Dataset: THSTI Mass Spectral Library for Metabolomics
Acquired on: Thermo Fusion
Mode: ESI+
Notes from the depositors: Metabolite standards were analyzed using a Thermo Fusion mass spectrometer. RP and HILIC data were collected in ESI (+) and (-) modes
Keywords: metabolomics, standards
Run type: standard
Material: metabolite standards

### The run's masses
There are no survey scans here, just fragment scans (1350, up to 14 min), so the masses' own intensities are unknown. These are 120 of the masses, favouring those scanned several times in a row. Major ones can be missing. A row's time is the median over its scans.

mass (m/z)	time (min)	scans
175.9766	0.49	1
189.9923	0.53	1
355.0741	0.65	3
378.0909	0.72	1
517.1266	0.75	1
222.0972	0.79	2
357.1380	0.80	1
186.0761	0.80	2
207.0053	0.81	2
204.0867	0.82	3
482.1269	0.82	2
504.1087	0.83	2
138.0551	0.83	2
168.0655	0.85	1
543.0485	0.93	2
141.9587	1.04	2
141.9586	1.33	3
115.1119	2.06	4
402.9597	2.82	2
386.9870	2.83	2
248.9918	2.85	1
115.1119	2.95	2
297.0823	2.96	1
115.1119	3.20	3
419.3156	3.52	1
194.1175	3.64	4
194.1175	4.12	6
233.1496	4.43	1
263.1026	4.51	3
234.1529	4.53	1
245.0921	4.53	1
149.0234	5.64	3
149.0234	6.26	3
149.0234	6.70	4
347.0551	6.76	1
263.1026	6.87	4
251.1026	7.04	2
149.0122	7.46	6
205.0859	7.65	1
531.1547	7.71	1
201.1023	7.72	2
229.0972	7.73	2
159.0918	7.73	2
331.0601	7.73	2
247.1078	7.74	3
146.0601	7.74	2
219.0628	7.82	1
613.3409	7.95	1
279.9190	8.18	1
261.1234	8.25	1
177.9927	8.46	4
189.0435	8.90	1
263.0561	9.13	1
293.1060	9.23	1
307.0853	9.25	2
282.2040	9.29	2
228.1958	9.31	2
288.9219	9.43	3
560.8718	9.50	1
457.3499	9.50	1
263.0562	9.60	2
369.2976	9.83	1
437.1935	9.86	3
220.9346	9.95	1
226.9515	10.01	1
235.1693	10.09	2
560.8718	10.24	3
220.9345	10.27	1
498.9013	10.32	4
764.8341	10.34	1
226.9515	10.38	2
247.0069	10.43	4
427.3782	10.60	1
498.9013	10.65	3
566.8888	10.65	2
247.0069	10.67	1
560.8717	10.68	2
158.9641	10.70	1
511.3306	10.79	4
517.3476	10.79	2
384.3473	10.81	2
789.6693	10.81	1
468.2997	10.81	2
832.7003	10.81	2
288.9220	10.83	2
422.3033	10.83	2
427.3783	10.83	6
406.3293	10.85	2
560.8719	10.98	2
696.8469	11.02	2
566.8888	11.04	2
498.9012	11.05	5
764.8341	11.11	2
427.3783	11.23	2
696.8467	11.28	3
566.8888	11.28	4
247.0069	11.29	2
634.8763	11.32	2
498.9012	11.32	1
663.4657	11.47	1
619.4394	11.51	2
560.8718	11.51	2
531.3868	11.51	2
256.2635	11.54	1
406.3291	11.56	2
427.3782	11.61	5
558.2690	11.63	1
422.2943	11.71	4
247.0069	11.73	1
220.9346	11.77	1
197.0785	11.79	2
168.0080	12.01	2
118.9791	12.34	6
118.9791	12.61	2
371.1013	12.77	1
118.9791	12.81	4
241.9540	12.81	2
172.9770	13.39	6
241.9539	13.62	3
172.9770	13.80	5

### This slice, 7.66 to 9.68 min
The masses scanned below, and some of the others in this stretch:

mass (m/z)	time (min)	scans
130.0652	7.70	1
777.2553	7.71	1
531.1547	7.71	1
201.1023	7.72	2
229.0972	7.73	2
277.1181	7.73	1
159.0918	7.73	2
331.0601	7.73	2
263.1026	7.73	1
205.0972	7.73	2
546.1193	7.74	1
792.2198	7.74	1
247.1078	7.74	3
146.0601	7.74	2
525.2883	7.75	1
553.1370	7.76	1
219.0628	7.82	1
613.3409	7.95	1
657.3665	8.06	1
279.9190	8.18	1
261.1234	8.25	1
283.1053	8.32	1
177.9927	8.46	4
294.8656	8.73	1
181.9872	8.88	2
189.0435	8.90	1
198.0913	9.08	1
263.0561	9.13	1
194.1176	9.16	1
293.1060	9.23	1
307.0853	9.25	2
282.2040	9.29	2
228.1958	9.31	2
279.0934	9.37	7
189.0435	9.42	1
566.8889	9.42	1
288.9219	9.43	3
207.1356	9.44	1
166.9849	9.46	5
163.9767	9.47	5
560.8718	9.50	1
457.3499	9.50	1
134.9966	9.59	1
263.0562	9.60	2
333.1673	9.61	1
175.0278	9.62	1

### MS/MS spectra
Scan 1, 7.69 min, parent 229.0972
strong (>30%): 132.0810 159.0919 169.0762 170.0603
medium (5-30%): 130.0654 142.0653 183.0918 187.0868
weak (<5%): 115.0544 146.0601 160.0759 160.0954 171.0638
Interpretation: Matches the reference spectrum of N-Acetyltryptophan. Formula C13H14N2O3, ion [M+H-H2O]+, structure CC(=O)NC(Cc1c[nH]c2ccccc12)C(=O)O. Stereochemistry is not determined. (Organic acids and derivatives / Carboxylic acids and derivatives).
Annotated peaks:
  187.0868 C11H11N2O+ (loss of C2H2O)
  183.0918 C12H11N2+ (loss of CH2O2)
  170.0603 C11H8NO+ (loss of C2H5NO)
  169.0762 C11H9N2+ (loss of C2H4O2)
  159.0919 C10H11N2+ tryptophan immonium
  142.0653 C10H8N+ (loss of C3H5NO2)
  132.0810 C9H10N+ from *Cc1c[nH]c2ccccc12
  130.0654 C9H8N+ indolylmethyl (quinolinium)
  115.0544 C9H7+

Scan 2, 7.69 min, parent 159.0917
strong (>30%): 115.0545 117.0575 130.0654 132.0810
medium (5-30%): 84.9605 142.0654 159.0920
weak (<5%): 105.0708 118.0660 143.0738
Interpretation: Ion formula C10H11N2+; adduct and structure open. Class: Indoles and derivatives.
Annotated peaks:
  159.0920 C10H11N2+ precursor
  142.0654 C10H8N+ (loss of NH3)
  132.0810 C9H10N+ (loss of HCN)
  130.0654 C9H8N+ (loss of CH3N)
  117.0575 C8H7N+•
  115.0545 C9H7+ (loss of CH4N2)

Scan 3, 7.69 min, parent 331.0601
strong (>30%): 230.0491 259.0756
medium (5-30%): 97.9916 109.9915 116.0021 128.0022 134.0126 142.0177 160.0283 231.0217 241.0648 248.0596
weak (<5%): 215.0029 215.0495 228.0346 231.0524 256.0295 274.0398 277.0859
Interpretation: Probably not a sample metabolite as such: calcium adduct ion, CaC14H15N2O5+.

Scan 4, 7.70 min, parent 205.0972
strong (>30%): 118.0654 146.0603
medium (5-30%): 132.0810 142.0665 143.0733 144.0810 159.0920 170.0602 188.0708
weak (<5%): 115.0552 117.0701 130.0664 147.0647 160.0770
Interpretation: Ion formula C11H13N2O2+; adduct and structure open. Class: Indoles and derivatives.
Annotated peaks:
  188.0708 C11H10NO2+ (loss of NH3)
  170.0602 C11H8NO+ (loss of H2O + NH3)
  159.0920 C10H11N2+ (loss of CH2O2)
  146.0603 C9H8NO+ (loss of C2H5NO)
  144.0810 C10H10N+ (loss of CH3NO2)
  142.0665 C10H8N+ (loss of CH5NO2)
  132.0810 C9H10N+ (loss of C2H3NO2)
  118.0654 C8H8N+ (loss of C3H5NO2)
  117.0701 C9H9+ (loss of C2H4N2O2)

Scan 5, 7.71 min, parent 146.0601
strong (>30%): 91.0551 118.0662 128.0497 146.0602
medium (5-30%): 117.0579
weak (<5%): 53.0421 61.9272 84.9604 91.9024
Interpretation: Ion formula C9H8NO+; adduct and structure open. Possibly formed in the source.
Annotated peaks:
  146.0602 C9H8NO+ precursor
  128.0497 C9H6N+ (loss of H2O)
  118.0662 C8H8N+ (loss of CO)
  91.0551 C7H7+ (loss of C2HNO)

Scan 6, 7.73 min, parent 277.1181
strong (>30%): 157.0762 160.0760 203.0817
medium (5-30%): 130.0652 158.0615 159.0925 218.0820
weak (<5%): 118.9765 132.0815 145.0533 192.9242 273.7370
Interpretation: Likely formula C14H16N2O4 ([M+H]+, ion C14H17N2O4+).
Ranked candidates for C14H16N2O4 [M+H]+:
  CC(=O)N(CCc1c[nH]c2ccc(O)cc12)C(=O)CO (in silico): 0.07
  CCC(=O)NC(Cc1c[nH]c2ccc(O)cc12)C(=O)O (in silico): 0.03
  other: 0.90
Annotated peaks:
  218.0820 C12H12NO3+ (loss of C2H5NO)
  203.0817 C11H11N2O2+ (loss of C3H6O2)
  160.0760 C10H10NO+
  159.0925 C10H11N2+
  157.0762 C10H9N2+
  130.0652 C9H8N+

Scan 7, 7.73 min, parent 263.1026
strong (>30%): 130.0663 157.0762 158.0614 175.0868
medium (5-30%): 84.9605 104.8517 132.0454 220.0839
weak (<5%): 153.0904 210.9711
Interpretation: Likely formula C13H14N2O4 ([M+H]+, ion C13H15N2O4+). Class: Indoles and derivatives.
Ranked candidates for C13H14N2O4 [M+H]+:
  CC(=O)N1C(C(=O)O)CC2(O)c3ccccc3NC12: 0.22
  2-acetamido-3-(2-oxo-1,3-dihydroindol-3-yl)propanoic acid, CC(=O)NC(CC1C(=O)Nc2ccccc21)C(=O)O: 0.16
  other: 0.62
Annotated peaks:
  175.0868 C10H11N2O+ (loss of C3H4O3)
  158.0614 C10H8NO+
  157.0762 C10H9N2+
  153.0904 C9H13O2+
  132.0454 C8H6NO+
  130.0663 C9H8N+

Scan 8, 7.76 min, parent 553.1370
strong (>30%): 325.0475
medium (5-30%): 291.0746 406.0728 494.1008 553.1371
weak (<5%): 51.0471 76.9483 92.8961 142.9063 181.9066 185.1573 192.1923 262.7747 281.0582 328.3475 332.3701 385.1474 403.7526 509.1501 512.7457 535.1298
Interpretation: Tentative formulas, best first: C29H26KN2O7+, score 0.20. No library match.

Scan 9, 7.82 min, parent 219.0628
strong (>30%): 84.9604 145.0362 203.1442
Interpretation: Ion formula C10H12NaO4+; adduct and structure open. This ion alone may not settle the call. Much of the strong signal is not assigned to this ion.

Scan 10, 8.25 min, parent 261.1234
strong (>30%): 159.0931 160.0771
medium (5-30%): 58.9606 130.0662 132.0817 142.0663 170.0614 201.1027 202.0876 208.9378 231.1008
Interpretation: Tentatively cyclo(tyrosyl-prolyl), O=C1NC(Cc2ccc(O)cc2)C(=O)N2CCCC12 or a related isomer (C14H16N2O3, [M+H]+). The call may need more than this one scan.
Ranked candidates for C14H16N2O3 [M+H]+:
  cyclo(tyrosyl-prolyl), O=C1NC(Cc2ccc(O)cc2)C(=O)N2CCCC12: 0.47
  O=C1NC2CCCN(C2=O)C1Cc1ccc(O)cc1: 0.03
  other: 0.50
Annotated peaks:
  202.0876 C12H12NO2+ (loss of C2H5NO)
  201.1027 C12H13N2O+ (loss of C2H4O2)
  170.0614 C11H8NO+ (loss of C3H9NO2)
  160.0771 C10H10NO+
  159.0931 C10H11N2+
  142.0663 C10H8N+
  132.0817 C9H10N+
  130.0662 C9H8N+

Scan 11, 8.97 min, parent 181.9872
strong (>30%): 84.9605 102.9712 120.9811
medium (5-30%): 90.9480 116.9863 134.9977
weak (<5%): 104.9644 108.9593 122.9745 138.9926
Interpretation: Likely inorganic or metal-containing ion.

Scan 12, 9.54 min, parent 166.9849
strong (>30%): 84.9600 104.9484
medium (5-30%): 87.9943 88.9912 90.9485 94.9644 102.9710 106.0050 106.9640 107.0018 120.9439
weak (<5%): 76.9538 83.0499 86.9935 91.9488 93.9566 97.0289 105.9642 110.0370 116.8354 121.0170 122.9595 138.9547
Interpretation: Likely inorganic or metal-containing ion.

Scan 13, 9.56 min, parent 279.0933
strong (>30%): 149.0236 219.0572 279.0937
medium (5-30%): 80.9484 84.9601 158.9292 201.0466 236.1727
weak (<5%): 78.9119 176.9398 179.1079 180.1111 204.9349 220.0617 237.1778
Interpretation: Ion formula C18H16OP+; adduct and structure open. Much of the strong signal is not assigned to this ion.

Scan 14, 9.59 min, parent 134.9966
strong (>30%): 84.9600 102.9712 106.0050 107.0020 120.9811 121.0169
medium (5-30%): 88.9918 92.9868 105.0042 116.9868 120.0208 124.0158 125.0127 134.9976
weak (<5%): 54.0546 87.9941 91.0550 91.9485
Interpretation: Probably not a sample metabolite as such: calcium adduct ion, CaC2H7O4+.

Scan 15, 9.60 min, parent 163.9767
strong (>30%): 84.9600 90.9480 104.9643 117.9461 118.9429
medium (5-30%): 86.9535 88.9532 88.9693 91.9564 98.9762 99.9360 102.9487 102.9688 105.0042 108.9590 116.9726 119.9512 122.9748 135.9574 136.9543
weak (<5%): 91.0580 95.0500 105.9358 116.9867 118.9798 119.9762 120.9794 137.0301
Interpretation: Likely inorganic or metal-containing ion.

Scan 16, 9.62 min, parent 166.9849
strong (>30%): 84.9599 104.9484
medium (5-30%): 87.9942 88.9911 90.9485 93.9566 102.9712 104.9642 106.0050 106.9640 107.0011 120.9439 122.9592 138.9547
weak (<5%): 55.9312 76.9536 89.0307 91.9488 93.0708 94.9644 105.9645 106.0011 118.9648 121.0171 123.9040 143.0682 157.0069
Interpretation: Likely inorganic or metal-containing ion.

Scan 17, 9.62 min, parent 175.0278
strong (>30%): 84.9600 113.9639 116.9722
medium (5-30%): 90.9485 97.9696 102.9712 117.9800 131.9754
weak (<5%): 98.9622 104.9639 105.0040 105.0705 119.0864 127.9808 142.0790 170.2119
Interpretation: Likely inorganic or metal-containing ion.

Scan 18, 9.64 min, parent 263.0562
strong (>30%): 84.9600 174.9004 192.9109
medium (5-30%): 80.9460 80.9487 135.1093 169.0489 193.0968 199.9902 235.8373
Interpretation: Likely inorganic or metal-containing ion.

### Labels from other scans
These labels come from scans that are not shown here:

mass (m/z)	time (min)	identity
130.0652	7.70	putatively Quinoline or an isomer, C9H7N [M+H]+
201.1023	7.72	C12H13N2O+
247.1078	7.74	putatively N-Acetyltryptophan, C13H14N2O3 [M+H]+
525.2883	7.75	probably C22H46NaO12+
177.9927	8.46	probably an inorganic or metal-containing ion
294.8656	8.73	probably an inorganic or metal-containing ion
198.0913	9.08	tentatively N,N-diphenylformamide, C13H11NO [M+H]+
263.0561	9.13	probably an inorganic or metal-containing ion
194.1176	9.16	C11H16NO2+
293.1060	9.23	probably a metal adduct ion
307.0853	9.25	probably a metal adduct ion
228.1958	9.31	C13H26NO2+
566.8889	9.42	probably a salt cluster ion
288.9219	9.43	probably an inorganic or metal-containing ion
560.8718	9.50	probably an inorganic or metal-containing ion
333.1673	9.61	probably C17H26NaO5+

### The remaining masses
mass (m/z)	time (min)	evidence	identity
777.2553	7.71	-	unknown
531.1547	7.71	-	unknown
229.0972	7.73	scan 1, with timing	probably [M+H-H2O]+ of the molecule that gives 247.1078 (putatively N-Acetyltryptophan)
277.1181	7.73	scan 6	probably C14H16N2O4 [M+H]+
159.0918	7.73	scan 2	C10H11N2+
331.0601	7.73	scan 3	probably a calcium adduct ion
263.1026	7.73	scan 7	probably C13H14N2O4 [M+H]+
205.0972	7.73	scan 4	C11H13N2O2+
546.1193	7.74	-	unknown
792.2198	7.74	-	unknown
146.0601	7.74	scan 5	C9H8NO+
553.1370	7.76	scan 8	unknown
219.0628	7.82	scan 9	probably C10H12NaO4+ (the spectrum may be mixed)
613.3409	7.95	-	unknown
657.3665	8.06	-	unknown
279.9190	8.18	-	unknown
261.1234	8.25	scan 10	tentatively cyclo(tyrosyl-prolyl) or an isomer, C14H16N2O3 [M+H]+
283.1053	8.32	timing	probably [M+Na]+ of the molecule that gives 261.1234 (tentatively cyclo(tyrosyl-prolyl) or an isomer)
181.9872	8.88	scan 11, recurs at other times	probably an inorganic or metal-containing ion (perhaps background, or a peak's tail)
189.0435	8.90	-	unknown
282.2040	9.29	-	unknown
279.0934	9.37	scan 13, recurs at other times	probably C18H16OP+ (the spectrum may be mixed) (perhaps background, or a peak's tail)
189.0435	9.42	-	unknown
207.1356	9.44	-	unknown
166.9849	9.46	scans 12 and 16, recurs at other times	probably an inorganic or metal-containing ion (perhaps background, or a peak's tail)
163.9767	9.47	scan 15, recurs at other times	probably an inorganic or metal-containing ion (perhaps background, or a peak's tail)
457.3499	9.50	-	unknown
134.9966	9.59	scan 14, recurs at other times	probably a calcium adduct ion (perhaps background, or a peak's tail)
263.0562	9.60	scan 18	probably an inorganic or metal-containing ion
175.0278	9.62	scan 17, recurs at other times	probably an inorganic or metal-containing ion (perhaps background, or a peak's tail)

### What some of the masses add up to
- At 7.74 min, 2 masses probably come from one molecule, putatively N-Acetyltryptophan (C13H14N2O3): 247.1078 [M+H]+ and 229.0972 [M+H-H2O]+.
- At 8.25 min, 2 masses probably come from one molecule, tentatively cyclo(tyrosyl-prolyl) or an isomer (C14H16N2O3): 261.1234 [M+H]+ and 283.1053 [M+Na]+.